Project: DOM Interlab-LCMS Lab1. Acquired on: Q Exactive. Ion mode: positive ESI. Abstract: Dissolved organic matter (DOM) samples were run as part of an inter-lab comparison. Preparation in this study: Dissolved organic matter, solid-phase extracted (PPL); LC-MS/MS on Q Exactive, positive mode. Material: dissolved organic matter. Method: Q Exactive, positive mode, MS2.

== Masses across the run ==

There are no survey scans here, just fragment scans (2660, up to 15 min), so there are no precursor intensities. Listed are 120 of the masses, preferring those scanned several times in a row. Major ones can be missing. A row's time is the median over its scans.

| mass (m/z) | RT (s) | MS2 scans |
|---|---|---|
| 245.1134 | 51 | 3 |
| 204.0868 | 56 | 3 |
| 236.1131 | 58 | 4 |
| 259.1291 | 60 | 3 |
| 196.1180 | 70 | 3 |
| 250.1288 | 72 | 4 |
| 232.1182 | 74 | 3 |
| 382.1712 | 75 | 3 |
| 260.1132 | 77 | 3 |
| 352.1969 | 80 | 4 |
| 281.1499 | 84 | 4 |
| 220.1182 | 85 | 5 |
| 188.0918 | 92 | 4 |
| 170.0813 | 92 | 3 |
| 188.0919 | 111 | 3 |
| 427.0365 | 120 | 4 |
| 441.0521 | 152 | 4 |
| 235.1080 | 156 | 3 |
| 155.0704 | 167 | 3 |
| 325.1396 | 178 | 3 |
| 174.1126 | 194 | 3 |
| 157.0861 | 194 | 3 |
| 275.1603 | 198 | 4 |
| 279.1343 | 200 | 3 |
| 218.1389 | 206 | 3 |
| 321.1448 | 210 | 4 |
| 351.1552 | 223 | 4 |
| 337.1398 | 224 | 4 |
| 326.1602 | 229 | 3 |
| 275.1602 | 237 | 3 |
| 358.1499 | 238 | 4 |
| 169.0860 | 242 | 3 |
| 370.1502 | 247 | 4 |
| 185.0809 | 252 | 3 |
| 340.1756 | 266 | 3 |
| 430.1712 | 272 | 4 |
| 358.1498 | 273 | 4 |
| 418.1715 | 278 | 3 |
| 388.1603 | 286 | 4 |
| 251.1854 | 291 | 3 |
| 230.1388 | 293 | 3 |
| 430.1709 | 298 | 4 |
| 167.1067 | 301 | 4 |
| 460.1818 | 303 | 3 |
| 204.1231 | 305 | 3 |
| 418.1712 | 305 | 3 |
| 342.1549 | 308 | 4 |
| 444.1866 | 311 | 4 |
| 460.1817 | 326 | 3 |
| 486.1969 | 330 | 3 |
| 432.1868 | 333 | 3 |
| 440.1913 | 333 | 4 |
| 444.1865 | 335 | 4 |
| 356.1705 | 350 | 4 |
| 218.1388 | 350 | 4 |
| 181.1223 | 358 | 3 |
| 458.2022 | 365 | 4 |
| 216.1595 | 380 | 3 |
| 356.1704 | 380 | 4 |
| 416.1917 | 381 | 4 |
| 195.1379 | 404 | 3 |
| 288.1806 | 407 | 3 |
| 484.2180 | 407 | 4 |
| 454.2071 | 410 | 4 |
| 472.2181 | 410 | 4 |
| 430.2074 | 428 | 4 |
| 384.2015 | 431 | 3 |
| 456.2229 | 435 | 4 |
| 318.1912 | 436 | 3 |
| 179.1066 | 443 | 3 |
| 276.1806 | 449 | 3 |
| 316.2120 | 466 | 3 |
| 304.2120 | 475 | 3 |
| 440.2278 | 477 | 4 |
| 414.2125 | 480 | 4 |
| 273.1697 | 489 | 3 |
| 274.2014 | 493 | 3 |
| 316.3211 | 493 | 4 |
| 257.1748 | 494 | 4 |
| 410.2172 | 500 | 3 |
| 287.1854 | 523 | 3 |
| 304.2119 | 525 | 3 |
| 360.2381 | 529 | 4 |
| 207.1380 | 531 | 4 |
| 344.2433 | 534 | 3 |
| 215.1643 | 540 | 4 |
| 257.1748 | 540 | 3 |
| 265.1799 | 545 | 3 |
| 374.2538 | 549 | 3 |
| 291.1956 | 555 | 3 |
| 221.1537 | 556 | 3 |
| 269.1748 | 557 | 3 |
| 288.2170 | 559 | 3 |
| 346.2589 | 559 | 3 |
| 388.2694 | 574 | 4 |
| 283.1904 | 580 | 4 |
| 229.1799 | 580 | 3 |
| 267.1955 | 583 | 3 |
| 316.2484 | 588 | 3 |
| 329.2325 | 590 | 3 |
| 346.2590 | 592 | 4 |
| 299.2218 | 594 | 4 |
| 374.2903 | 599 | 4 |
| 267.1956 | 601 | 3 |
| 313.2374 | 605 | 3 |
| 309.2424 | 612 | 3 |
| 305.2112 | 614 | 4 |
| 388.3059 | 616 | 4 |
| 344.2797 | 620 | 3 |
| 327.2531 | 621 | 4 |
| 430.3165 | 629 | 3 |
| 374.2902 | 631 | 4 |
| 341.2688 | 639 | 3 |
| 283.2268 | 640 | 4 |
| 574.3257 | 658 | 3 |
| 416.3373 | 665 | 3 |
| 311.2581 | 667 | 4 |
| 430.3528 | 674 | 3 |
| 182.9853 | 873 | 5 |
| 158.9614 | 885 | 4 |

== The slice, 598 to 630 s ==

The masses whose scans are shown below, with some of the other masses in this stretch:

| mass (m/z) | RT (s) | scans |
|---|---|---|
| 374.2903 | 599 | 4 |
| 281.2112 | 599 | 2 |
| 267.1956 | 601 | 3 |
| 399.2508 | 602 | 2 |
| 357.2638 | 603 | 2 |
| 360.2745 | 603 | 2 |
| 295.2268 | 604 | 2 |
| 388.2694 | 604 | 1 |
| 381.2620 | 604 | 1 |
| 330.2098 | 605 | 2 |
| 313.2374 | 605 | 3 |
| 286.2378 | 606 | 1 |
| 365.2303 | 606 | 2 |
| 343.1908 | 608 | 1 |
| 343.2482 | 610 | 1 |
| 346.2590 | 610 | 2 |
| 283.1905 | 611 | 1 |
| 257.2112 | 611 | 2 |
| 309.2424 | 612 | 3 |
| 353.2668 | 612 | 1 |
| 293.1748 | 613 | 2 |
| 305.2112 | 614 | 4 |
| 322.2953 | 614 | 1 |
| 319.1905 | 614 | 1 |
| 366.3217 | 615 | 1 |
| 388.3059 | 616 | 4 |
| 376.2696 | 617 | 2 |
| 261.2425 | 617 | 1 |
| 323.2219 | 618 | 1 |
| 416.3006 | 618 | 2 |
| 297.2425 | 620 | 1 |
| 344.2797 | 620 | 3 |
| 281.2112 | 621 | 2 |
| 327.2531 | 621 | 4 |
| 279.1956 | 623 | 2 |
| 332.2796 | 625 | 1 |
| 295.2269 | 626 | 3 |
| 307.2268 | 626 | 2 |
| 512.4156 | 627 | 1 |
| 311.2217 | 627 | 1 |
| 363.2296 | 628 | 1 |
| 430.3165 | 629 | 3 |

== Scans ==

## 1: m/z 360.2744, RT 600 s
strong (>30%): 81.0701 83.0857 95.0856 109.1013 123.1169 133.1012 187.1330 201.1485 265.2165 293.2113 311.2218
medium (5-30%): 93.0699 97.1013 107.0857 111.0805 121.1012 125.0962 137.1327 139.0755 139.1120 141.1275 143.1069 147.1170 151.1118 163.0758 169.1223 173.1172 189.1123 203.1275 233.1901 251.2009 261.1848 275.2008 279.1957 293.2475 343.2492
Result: Composition C19H38NO5+; not identified further.
Assigned peaks: 81.0701 C6H9+; 83.0857 C6H11+; 93.0699 C7H9+; 95.0856 C7H11+; 97.1013 C7H13+; 107.0857 C8H11+; 109.1013 C8H13+; 111.0805 C7H11O+; 121.1012 C9H13+; 123.1169 C9H15+; 125.0962 C8H13O+; 133.1012 C10H13+; 137.1327 C10H17+; 139.0755 C8H11O2+; 139.1120 C9H15O+; 141.1275 C9H17O+; 143.1069 C8H15O2+; 147.1170 C11H15+; 151.1118 C10H15O+; 163.0758 C10H11O2+; 169.1223 C10H17O2+; 173.1172 C9H17O3+; 187.1330 C10H19O3+; 189.1123 C9H17O4+; 201.1485 C11H21O3+; 203.1275 C10H19O4+; 233.1901 C16H25O+; 251.2009 C16H27O2+; 261.1848 C17H25O2+; 265.2165 C17H29O2+; 275.2008 C18H27O2+; 279.1957 C17H27O3+; 293.2113 C18H29O3+; 311.2218 C18H31O4+; 343.2492 C19H35O5+ (loss of NH3)

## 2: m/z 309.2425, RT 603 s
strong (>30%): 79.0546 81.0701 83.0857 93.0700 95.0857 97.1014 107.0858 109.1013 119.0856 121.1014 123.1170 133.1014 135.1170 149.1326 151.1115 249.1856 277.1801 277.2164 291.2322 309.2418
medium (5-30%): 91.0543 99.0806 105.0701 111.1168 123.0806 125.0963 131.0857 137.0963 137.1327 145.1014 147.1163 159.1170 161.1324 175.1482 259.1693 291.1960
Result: A weak lead: MG 16:2, C19H34O4, [M+H-H2O]+.
Assigned peaks: 79.0546 C6H7+; 81.0701 C6H9+; 83.0857 C6H11+; 91.0543 C7H7+; 93.0700 C7H9+; 95.0857 C7H11+; 97.1014 C7H13+; 99.0806 C6H11O+; 105.0701 C8H9+; 107.0858 C8H11+; 109.1013 C8H13+; 111.1168 C8H15+; 119.0856 C9H11+; 121.1014 C9H13+; 123.0806 C8H11O+; 123.1170 C9H15+; 125.0963 C8H13O+; 131.0857 C10H11+; 133.1014 C10H13+; 135.1170 C10H15+; 137.0963 C9H13O+; 137.1327 C10H17+; 145.1014 C11H13+; 147.1163 C11H15+; 149.1326 C11H17+; 151.1115 C10H15O+; 159.1170 C12H15+; 161.1324 C12H17+; 175.1482 C13H19+; 249.1856 C16H25O2+ (loss of C3H8O); 277.2164 C18H29O2+ (loss of CH4O); 291.2322 C19H31O2+ (loss of H2O); 309.2418 C19H33O3+ precursor

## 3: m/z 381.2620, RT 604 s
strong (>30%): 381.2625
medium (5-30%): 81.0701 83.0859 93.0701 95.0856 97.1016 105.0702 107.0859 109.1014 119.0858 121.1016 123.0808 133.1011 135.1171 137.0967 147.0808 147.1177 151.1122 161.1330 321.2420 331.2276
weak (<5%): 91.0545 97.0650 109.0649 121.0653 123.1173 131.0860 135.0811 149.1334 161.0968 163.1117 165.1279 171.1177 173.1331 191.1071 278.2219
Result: C22H37O5+; most likely C22H36O5 as [M+H]+. No structure assigned.
Assigned peaks: 81.0701 C6H9+; 83.0859 C6H11+; 91.0545 C7H7+; 93.0701 C7H9+; 95.0856 C7H11+; 97.0650 C6H9O+; 97.1016 C7H13+; 105.0702 C8H9+; 107.0859 C8H11+; 109.0649 C7H9O+; 109.1014 C8H13+; 119.0858 C9H11+; 121.0653 C8H9O+; 121.1016 C9H13+; 123.0808 C8H11O+; 123.1173 C9H15+; 131.0860 C10H11+; 133.1011 C10H13+; 135.0811 C9H11O+; 135.1171 C10H15+; 137.0967 C9H13O+; 147.0808 C10H11O+; 147.1177 C11H15+; 149.1334 C11H17+; 151.1122 C10H15O+; 161.0968 C11H13O+; 161.1330 C12H17+; 163.1117 C11H15O+; 165.1279 C11H17O+; 171.1177 C13H15+; 173.1331 C13H17+; 191.1071 C12H15O2+; 321.2420 C20H33O3+ (loss of C2H4O2); 331.2276 C21H31O3+; 381.2625 C22H37O5+ precursor

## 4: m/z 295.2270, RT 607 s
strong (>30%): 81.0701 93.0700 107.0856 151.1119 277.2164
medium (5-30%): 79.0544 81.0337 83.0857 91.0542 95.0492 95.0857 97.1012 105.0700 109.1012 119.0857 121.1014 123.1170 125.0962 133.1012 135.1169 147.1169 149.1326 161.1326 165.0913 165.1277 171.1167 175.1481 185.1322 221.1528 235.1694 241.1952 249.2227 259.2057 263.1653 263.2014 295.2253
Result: A weak lead: FA 18:3;O, C18H30O3, [M+H]+.
Assigned peaks: 79.0544 C6H7+; 81.0337 C5H5O+; 81.0701 C6H9+; 83.0857 C6H11+; 91.0542 C7H7+; 93.0700 C7H9+; 95.0492 C6H7O+; 95.0857 C7H11+; 97.1012 C7H13+; 105.0700 C8H9+; 107.0856 C8H11+; 109.1012 C8H13+; 119.0857 C9H11+; 121.1014 C9H13+; 123.1170 C9H15+; 125.0962 C8H13O+; 133.1012 C10H13+; 135.1169 C10H15+; 147.1169 C11H15+; 149.1326 C11H17+; 151.1119 C10H15O+; 161.1326 C12H17+; 165.0913 C10H13O2+; 165.1277 C11H17O+; 175.1481 C13H19+; 235.1694 C15H23O2+ (loss of C3H8O); 241.1952 C18H25+ (loss of 3 H2O); 259.2057 C18H27O+ (loss of 2 H2O); 263.2014 C17H27O2+ (loss of CH4O); 277.2164 C18H29O2+ (loss of H2O); 295.2253 C18H31O3+ precursor

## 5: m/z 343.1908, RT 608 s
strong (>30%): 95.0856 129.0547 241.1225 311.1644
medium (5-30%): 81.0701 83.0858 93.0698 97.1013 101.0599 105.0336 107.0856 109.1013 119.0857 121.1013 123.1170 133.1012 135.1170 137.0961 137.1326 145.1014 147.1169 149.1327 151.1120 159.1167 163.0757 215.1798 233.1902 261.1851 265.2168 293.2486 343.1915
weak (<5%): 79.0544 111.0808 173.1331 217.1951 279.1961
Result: C21H27O4+; most likely C21H26O4 as [M+H]+. No structure assigned.
Assigned peaks: 79.0544 C6H7+; 81.0701 C6H9+; 83.0858 C6H11+; 93.0698 C7H9+; 95.0856 C7H11+; 97.1013 C7H13+; 101.0599 C5H9O2+; 105.0336 C7H5O+; 107.0856 C8H11+; 109.1013 C8H13+; 111.0808 C7H11O+; 119.0857 C9H11+; 121.1013 C9H13+; 123.1170 C9H15+; 129.0547 C6H9O3+; 133.1012 C10H13+; 135.1170 C10H15+; 137.0961 C9H13O+; 137.1326 C10H17+; 145.1014 C11H13+; 147.1169 C11H15+; 149.1327 C11H17+; 151.1120 C10H15O+; 159.1167 C12H15+; 163.0757 C10H11O2+; 173.1331 C13H17+; 215.1798 C16H23+; 241.1225 C16H17O2+; 261.1851 C17H25O2+ (loss of C4H2O2); 311.1644 C20H23O3+ (loss of CH4O); 343.1915 C21H27O4+ precursor

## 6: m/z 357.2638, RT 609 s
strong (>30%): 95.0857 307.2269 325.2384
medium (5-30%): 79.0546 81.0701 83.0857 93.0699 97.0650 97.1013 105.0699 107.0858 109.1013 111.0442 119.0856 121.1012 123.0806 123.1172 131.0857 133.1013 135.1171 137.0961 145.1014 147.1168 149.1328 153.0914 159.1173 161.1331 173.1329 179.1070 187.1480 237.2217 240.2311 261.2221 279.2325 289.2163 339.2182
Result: C20H37O5+; most likely C20H36O5 as [M+H]+. No structure assigned.
Assigned peaks: 79.0546 C6H7+; 81.0701 C6H9+; 83.0857 C6H11+; 93.0699 C7H9+; 95.0857 C7H11+; 97.0650 C6H9O+; 97.1013 C7H13+; 105.0699 C8H9+; 107.0858 C8H11+; 109.1013 C8H13+; 111.0442 C6H7O2+; 119.0856 C9H11+; 121.1012 C9H13+; 123.0806 C8H11O+; 123.1172 C9H15+; 131.0857 C10H11+; 133.1013 C10H13+; 135.1171 C10H15+; 137.0961 C9H13O+; 145.1014 C11H13+; 147.1168 C11H15+; 149.1328 C11H17+; 153.0914 C9H13O2+; 159.1173 C12H15+; 161.1331 C12H17+; 173.1329 C13H17+; 179.1070 C11H15O2+; 187.1480 C14H19+; 237.2217 C16H29O+; 261.2221 C18H29O+; 279.2325 C18H31O2+ (loss of C2H6O3); 289.2163 C19H29O2+; 307.2269 C19H31O3+; 325.2384 C19H33O4+ (loss of CH4O)

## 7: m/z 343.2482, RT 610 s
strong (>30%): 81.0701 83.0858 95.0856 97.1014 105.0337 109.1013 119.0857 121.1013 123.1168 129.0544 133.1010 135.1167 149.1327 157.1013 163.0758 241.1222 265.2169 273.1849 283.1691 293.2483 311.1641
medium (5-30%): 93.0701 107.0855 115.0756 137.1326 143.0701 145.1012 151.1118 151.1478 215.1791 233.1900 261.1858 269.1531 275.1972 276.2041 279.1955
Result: C19H35O5+; most likely C19H34O5 as [M+H]+. No structure assigned. This scan alone may not settle the call.
Assigned peaks: 81.0701 C6H9+; 83.0858 C6H11+; 93.0701 C7H9+; 95.0856 C7H11+; 97.1014 C7H13+; 105.0337 C7H5O+; 107.0855 C8H11+; 109.1013 C8H13+; 115.0756 C6H11O2+; 119.0857 C9H11+; 121.1013 C9H13+; 123.1168 C9H15+; 129.0544 C6H9O3+; 133.1010 C10H13+; 135.1167 C10H15+; 137.1326 C10H17+; 143.0701 C7H11O3+; 145.1012 C11H13+; 149.1327 C11H17+; 151.1118 C10H15O+; 151.1478 C11H19+; 157.1013 C12H13+; 163.0758 C10H11O2+; 215.1791 C16H23+; 233.1900 C16H25O+; 261.1858 C17H25O2+; 265.2169 C17H29O2+ (loss of C2H6O3); 273.1849 C18H25O2+; 279.1955 C17H27O3+

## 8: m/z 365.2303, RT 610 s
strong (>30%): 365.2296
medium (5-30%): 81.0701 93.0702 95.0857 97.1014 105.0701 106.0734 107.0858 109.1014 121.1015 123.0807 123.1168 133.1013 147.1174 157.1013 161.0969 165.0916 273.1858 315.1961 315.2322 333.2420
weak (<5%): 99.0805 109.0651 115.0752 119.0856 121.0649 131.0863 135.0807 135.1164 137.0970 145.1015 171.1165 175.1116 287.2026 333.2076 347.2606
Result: Appears at about the same time as scan 7, and together they fit one molecule, C19H34O5, as [M+H]+ there and [M+Na]+ here. That would make the ion C19H34NaO5+.
Assigned peaks: 81.0701 C6H9+; 93.0702 C7H9+; 95.0857 C7H11+; 97.1014 C7H13+; 99.0805 C6H11O+; 105.0701 C8H9+; 107.0858 C8H11+; 109.0651 C7H9O+; 109.1014 C8H13+; 115.0752 C6H11O2+; 119.0856 C9H11+; 121.0649 C8H9O+; 121.1015 C9H13+; 123.0807 C8H11O+; 123.1168 C9H15+; 131.0863 C10H11+; 133.1013 C10H13+; 135.0807 C9H11O+; 135.1164 C10H15+; 137.0970 C9H13O+; 145.1015 C11H13+; 147.1174 C11H15+; 157.1013 C12H13+; 161.0969 C11H13O+; 165.0916 C10H13O2+; 171.1165 C13H15+; 175.1116 C12H15O+; 273.1858 C18H25O2+; 365.2296 C19H34NaO5+ precursor

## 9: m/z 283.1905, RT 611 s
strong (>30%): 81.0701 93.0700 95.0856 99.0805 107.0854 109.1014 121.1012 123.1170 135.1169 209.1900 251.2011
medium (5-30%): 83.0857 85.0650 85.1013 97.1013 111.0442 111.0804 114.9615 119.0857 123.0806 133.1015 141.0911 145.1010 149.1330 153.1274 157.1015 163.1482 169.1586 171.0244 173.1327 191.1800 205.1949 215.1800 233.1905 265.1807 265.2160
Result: Composition C16H27O4+; not identified further.
Assigned peaks: 81.0701 C6H9+; 83.0857 C6H11+; 85.0650 C5H9O+; 85.1013 C6H13+; 93.0700 C7H9+; 95.0856 C7H11+; 97.1013 C7H13+; 99.0805 C6H11O+; 107.0854 C8H11+; 109.1014 C8H13+; 111.0442 C6H7O2+; 111.0804 C7H11O+; 119.0857 C9H11+; 121.1012 C9H13+; 123.0806 C8H11O+; 123.1170 C9H15+; 133.1015 C10H13+; 135.1169 C10H15+; 141.0911 C8H13O2+; 145.1010 C11H13+; 149.1330 C11H17+; 153.1274 C10H17O+; 163.1482 C12H19+; 169.1586 C11H21O+; 173.1327 C13H17+; 191.1800 C14H23+ (loss of C2H4O4); 205.1949 C15H25+ (loss of CH2O4); 209.1900 C14H25O+ (loss of C2H2O3); 265.1807 C16H25O3+ (loss of H2O)

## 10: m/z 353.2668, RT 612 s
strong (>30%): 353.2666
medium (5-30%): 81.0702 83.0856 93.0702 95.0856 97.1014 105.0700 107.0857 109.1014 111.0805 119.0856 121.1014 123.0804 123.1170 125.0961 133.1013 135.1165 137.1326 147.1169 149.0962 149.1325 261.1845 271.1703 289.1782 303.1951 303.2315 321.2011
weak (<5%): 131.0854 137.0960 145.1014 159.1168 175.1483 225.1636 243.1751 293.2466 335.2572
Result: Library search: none. Formula: undetermined. Mass differences fit H2O to 335.2572, C2H4O2 to 293.2466. Small ions: 149.1325 C11H17+, 149.0962 C10H13O+, 147.1169 C11H15+, 145.1014 C11H13+, 137.1326 C10H17+, 137.0960 C9H13O+, 133.1013 C10H13+, 131.0854 C10H11+, 125.0961 C8H13O+, 123.1170 C9H15+, 123.0804 C8H11O+, 121.1014 C9H13+, 119.0856 C9H11+, 111.0805 C7H11O+, 109.1014 C8H13+, 107.0857 C8H11+, 105.0700 C8H9+, 97.1014 C7H13+, 95.0856 C7H11+, 93.0702 C7H9+, 83.0856 C6H11+, 81.0702 C6H9+.

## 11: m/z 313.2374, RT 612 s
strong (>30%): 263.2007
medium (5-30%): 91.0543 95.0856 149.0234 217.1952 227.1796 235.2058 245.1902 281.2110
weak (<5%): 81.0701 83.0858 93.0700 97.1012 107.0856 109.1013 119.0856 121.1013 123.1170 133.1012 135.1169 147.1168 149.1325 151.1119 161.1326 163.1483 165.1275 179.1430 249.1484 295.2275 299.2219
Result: A weak lead: FA 17:2;O2 methyl ester, C18H32O4, [M+H]+.
Assigned peaks: 81.0701 C6H9+; 91.0543 C7H7+; 95.0856 C7H11+; 121.1013 C9H13+; 135.1169 C10H15+; 147.1168 C11H15+; 165.1275 C11H17O+; 217.1952 C16H25+; 227.1796 C17H23+; 235.2058 C16H27O+ (loss of C2H6O3); 245.1902 C17H25O+; 263.2007 C17H27O2+; 281.2110 C17H29O3+ (loss of CH4O)

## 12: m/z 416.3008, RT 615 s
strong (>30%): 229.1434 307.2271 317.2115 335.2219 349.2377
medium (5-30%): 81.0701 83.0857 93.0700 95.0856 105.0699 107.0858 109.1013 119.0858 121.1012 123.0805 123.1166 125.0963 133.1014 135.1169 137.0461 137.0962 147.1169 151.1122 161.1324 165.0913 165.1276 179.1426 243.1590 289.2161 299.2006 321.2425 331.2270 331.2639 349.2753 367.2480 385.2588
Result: C22H42NO6+; most likely C22H38O6 as [M+NH4]+. No structure assigned.
Assigned peaks: 81.0701 C6H9+; 83.0857 C6H11+; 93.0700 C7H9+; 95.0856 C7H11+; 105.0699 C8H9+; 107.0858 C8H11+; 109.1013 C8H13+; 119.0858 C9H11+; 121.1012 C9H13+; 123.0805 C8H11O+; 123.1166 C9H15+; 125.0963 C8H13O+; 133.1014 C10H13+; 135.1169 C10H15+; 137.0962 C9H13O+; 147.1169 C11H15+; 151.1122 C10H15O+; 161.1324 C12H17+; 165.0913 C10H13O2+; 165.1276 C11H17O+; 179.1426 C12H19O+; 229.1434 C12H21O4+; 243.1590 C13H23O4+; 289.2161 C19H29O2+; 299.2006 C20H27O2+; 307.2271 C19H31O3+; 317.2115 C20H29O3+; 321.2425 C20H33O3+; 331.2270 C21H31O3+; 335.2219 C20H31O4+; 349.2377 C21H33O4+; 367.2480 C21H35O5+; 385.2588 C21H37O6+ (loss of CH5N)

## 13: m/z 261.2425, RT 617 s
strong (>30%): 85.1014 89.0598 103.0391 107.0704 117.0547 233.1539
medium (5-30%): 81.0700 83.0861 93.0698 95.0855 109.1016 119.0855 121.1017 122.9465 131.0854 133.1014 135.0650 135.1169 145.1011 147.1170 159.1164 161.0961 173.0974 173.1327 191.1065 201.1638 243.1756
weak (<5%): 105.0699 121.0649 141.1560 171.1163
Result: Best ion formula, uncertain: C15H33O3+. The call may need more than this one scan.

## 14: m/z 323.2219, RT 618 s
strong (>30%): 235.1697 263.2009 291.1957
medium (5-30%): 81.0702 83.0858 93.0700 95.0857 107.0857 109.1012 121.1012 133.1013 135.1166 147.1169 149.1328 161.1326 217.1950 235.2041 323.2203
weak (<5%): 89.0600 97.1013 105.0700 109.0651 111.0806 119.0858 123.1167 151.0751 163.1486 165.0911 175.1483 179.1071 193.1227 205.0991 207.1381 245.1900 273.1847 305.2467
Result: C19H31O4+; most likely C19H30O4 as [M+H]+. No structure assigned.
Assigned peaks: 81.0702 C6H9+; 83.0858 C6H11+; 93.0700 C7H9+; 95.0857 C7H11+; 107.0857 C8H11+; 109.0651 C7H9O+; 109.1012 C8H13+; 119.0858 C9H11+; 121.1012 C9H13+; 123.1167 C9H15+; 133.1013 C10H13+; 135.1166 C10H15+; 147.1169 C11H15+; 149.1328 C11H17+; 151.0751 C9H11O2+; 161.1326 C12H17+; 217.1950 C16H25+; 235.1697 C15H23O2+ (loss of C4H8O2); 263.2009 C17H27O2+ (loss of C2H4O2); 273.1847 C18H25O2+; 291.1957 C18H27O3+ (loss of CH4O); 323.2203 C19H31O4+ precursor

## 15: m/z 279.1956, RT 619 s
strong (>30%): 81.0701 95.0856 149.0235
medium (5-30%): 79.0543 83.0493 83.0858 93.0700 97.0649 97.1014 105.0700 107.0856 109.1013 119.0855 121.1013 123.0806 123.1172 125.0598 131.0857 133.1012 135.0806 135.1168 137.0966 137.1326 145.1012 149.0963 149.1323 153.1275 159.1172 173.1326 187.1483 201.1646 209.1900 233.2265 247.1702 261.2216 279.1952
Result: Composition C17H27O3+; not identified further.
Assigned peaks: 79.0543 C6H7+; 81.0701 C6H9+; 83.0493 C5H7O+; 83.0858 C6H11+; 93.0700 C7H9+; 95.0856 C7H11+; 97.0649 C6H9O+; 97.1014 C7H13+; 105.0700 C8H9+; 107.0856 C8H11+; 109.1013 C8H13+; 119.0855 C9H11+; 121.1013 C9H13+; 123.0806 C8H11O+; 123.1172 C9H15+; 125.0598 C7H9O2+; 131.0857 C10H11+; 133.1012 C10H13+; 135.0806 C9H11O+; 135.1168 C10H15+; 137.0966 C9H13O+; 137.1326 C10H17+; 145.1012 C11H13+; 149.0963 C10H13O+; 149.1323 C11H17+; 153.1275 C10H17O+; 159.1172 C12H15+; 173.1326 C13H17+; 187.1483 C14H19+ (loss of C3H8O3); 201.1646 C15H21+ (loss of C2H6O3); 209.1900 C14H25O+ (loss of C3H2O2); 247.1702 C16H23O2+ (loss of CH4O); 279.1952 C17H27O3+ precursor

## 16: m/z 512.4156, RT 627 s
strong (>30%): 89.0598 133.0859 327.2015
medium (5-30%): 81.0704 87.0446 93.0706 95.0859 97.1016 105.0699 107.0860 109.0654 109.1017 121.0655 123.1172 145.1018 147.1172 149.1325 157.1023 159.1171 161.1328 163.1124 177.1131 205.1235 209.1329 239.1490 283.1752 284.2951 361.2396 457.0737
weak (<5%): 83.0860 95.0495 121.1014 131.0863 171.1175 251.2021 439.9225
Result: C26H58NO8+; most likely C26H54O8 as [M+NH4]+. No structure assigned.
Assigned peaks: 81.0704 C6H9+; 83.0860 C6H11+; 87.0446 C4H7O2+; 89.0598 C4H9O2+; 93.0706 C7H9+; 95.0495 C6H7O+; 95.0859 C7H11+; 97.1016 C7H13+; 105.0699 C8H9+; 107.0860 C8H11+; 109.0654 C7H9O+; 109.1017 C8H13+; 121.0655 C8H9O+; 121.1014 C9H13+; 123.1172 C9H15+; 131.0863 C10H11+; 133.0859 C6H13O3+; 145.1018 C11H13+; 147.1172 C11H15+; 149.1325 C11H17+; 157.1023 C12H13+; 159.1171 C12H15+; 161.1328 C12H17+; 163.1124 C11H15O+; 171.1175 C13H15+; 177.1131 C8H17O4+; 209.1329 C16H17+; 239.1490 C10H23O6+; 283.1752 C12H27O7+; 327.2015 C14H31O8+

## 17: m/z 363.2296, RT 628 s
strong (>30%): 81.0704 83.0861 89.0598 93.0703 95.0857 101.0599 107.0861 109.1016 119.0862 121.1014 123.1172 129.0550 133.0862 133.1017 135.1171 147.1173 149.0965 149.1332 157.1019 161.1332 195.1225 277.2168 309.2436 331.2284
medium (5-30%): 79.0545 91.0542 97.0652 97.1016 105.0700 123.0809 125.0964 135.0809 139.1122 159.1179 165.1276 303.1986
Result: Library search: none. Candidate ion formulas, none certain: C18H36O5P+, score 0.49. Small ions: 165.1276 C11H17O+, 149.0965 C10H13O+, 147.1173 C11H15+, 139.1122 C9H15O+, 135.1171 C10H15+, 135.0809 C9H11O+, 133.1017 C10H13+, 133.0862 C6H13O3+, 129.0550 C6H9O3+, 125.0964 C8H13O+, 123.1172 C9H15+, 123.0809 C8H11O+, 121.1014 C9H13+, 109.1016 C8H13+, 107.0861 C8H11+, 105.0700 C8H9+, 101.0599 C5H9O2+, 97.1016 C7H13+, 97.0652 C6H9O+, 95.0857 C7H11+, 93.0703 C7H9+, 91.0542 C7H7+, 89.0598 C4H9O2+, 83.0861 C6H11+, 81.0704 C6H9+, 79.0545 C6H7+. Possible markers: 133.0862 (polyethylene glycol unit), 91.0542 (benzyl or tropylium), 89.0598 (polyethylene glycol unit).

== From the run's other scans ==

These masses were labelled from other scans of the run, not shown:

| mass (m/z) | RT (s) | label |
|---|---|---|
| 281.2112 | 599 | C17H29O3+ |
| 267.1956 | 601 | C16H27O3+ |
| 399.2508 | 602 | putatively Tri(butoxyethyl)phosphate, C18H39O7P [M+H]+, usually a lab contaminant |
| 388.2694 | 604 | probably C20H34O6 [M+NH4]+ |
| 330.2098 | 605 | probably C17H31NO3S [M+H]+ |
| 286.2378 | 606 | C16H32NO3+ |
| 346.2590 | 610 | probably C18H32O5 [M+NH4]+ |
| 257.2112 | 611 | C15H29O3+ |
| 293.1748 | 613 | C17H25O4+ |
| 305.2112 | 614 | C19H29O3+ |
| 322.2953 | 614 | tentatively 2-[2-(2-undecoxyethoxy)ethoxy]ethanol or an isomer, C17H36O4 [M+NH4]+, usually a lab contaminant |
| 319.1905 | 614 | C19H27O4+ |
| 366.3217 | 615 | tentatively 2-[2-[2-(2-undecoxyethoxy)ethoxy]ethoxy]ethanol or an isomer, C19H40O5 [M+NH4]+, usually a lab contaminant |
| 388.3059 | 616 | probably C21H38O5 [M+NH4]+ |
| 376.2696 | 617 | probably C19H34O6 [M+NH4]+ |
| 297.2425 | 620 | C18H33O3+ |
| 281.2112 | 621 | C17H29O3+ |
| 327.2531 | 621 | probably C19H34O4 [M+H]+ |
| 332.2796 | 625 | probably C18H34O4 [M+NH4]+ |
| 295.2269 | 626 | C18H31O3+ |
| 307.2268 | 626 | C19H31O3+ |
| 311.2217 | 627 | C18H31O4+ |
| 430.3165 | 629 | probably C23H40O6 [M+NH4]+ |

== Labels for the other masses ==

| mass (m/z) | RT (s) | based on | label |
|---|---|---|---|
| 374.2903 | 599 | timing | probably [M+NH4]+ of the molecule that gives 357.2638 (C20H36O5) |
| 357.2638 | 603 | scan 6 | probably C20H36O5 [M+H]+ |
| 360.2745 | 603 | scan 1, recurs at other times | C19H38NO5+ (perhaps background, or a peak's tail) |
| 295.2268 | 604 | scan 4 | tentatively FA 18:3;O, C18H30O3 [M+H]+ |
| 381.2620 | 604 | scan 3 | probably C22H36O5 [M+H]+ |
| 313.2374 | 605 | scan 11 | tentatively FA 17:2;O2 methyl ester, C18H32O4 [M+H]+ |
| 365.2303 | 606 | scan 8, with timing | probably [M+Na]+ of the molecule that gives 343.2482 (C19H34O5) |
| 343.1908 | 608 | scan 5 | probably C21H26O4 [M+H]+ |
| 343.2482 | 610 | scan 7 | probably C19H34O5 [M+H]+ |
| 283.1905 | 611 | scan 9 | C16H27O4+ |
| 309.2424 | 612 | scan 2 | tentatively MG 16:2, C19H34O4 [M+H-H2O]+ |
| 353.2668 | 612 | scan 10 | unknown |
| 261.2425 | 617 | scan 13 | tentatively C15H33O3+ |
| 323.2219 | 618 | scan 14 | probably C19H30O4 [M+H]+ |
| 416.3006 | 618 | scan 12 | probably C22H38O6 [M+NH4]+ |
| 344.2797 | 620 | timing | probably [M+NH4]+ of the molecule that gives 327.2531 (C19H34O4) |
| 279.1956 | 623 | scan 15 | C17H27O3+ |
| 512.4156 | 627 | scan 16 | probably C26H54O8 [M+NH4]+ |
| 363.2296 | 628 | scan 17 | unknown |

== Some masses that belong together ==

- At 603 s, 2 masses probably come from one molecule, C20H36O5: 357.2638 [M+H]+ and 374.2903 [M+NH4]+.
- At 610 s, 2 masses probably come from one molecule, C19H34O5: 343.2482 [M+H]+ and 365.2303 [M+Na]+.
- At 621 s, 2 masses probably come from one molecule, C19H34O4: 327.2531 [M+H]+ and 344.2797 [M+NH4]+.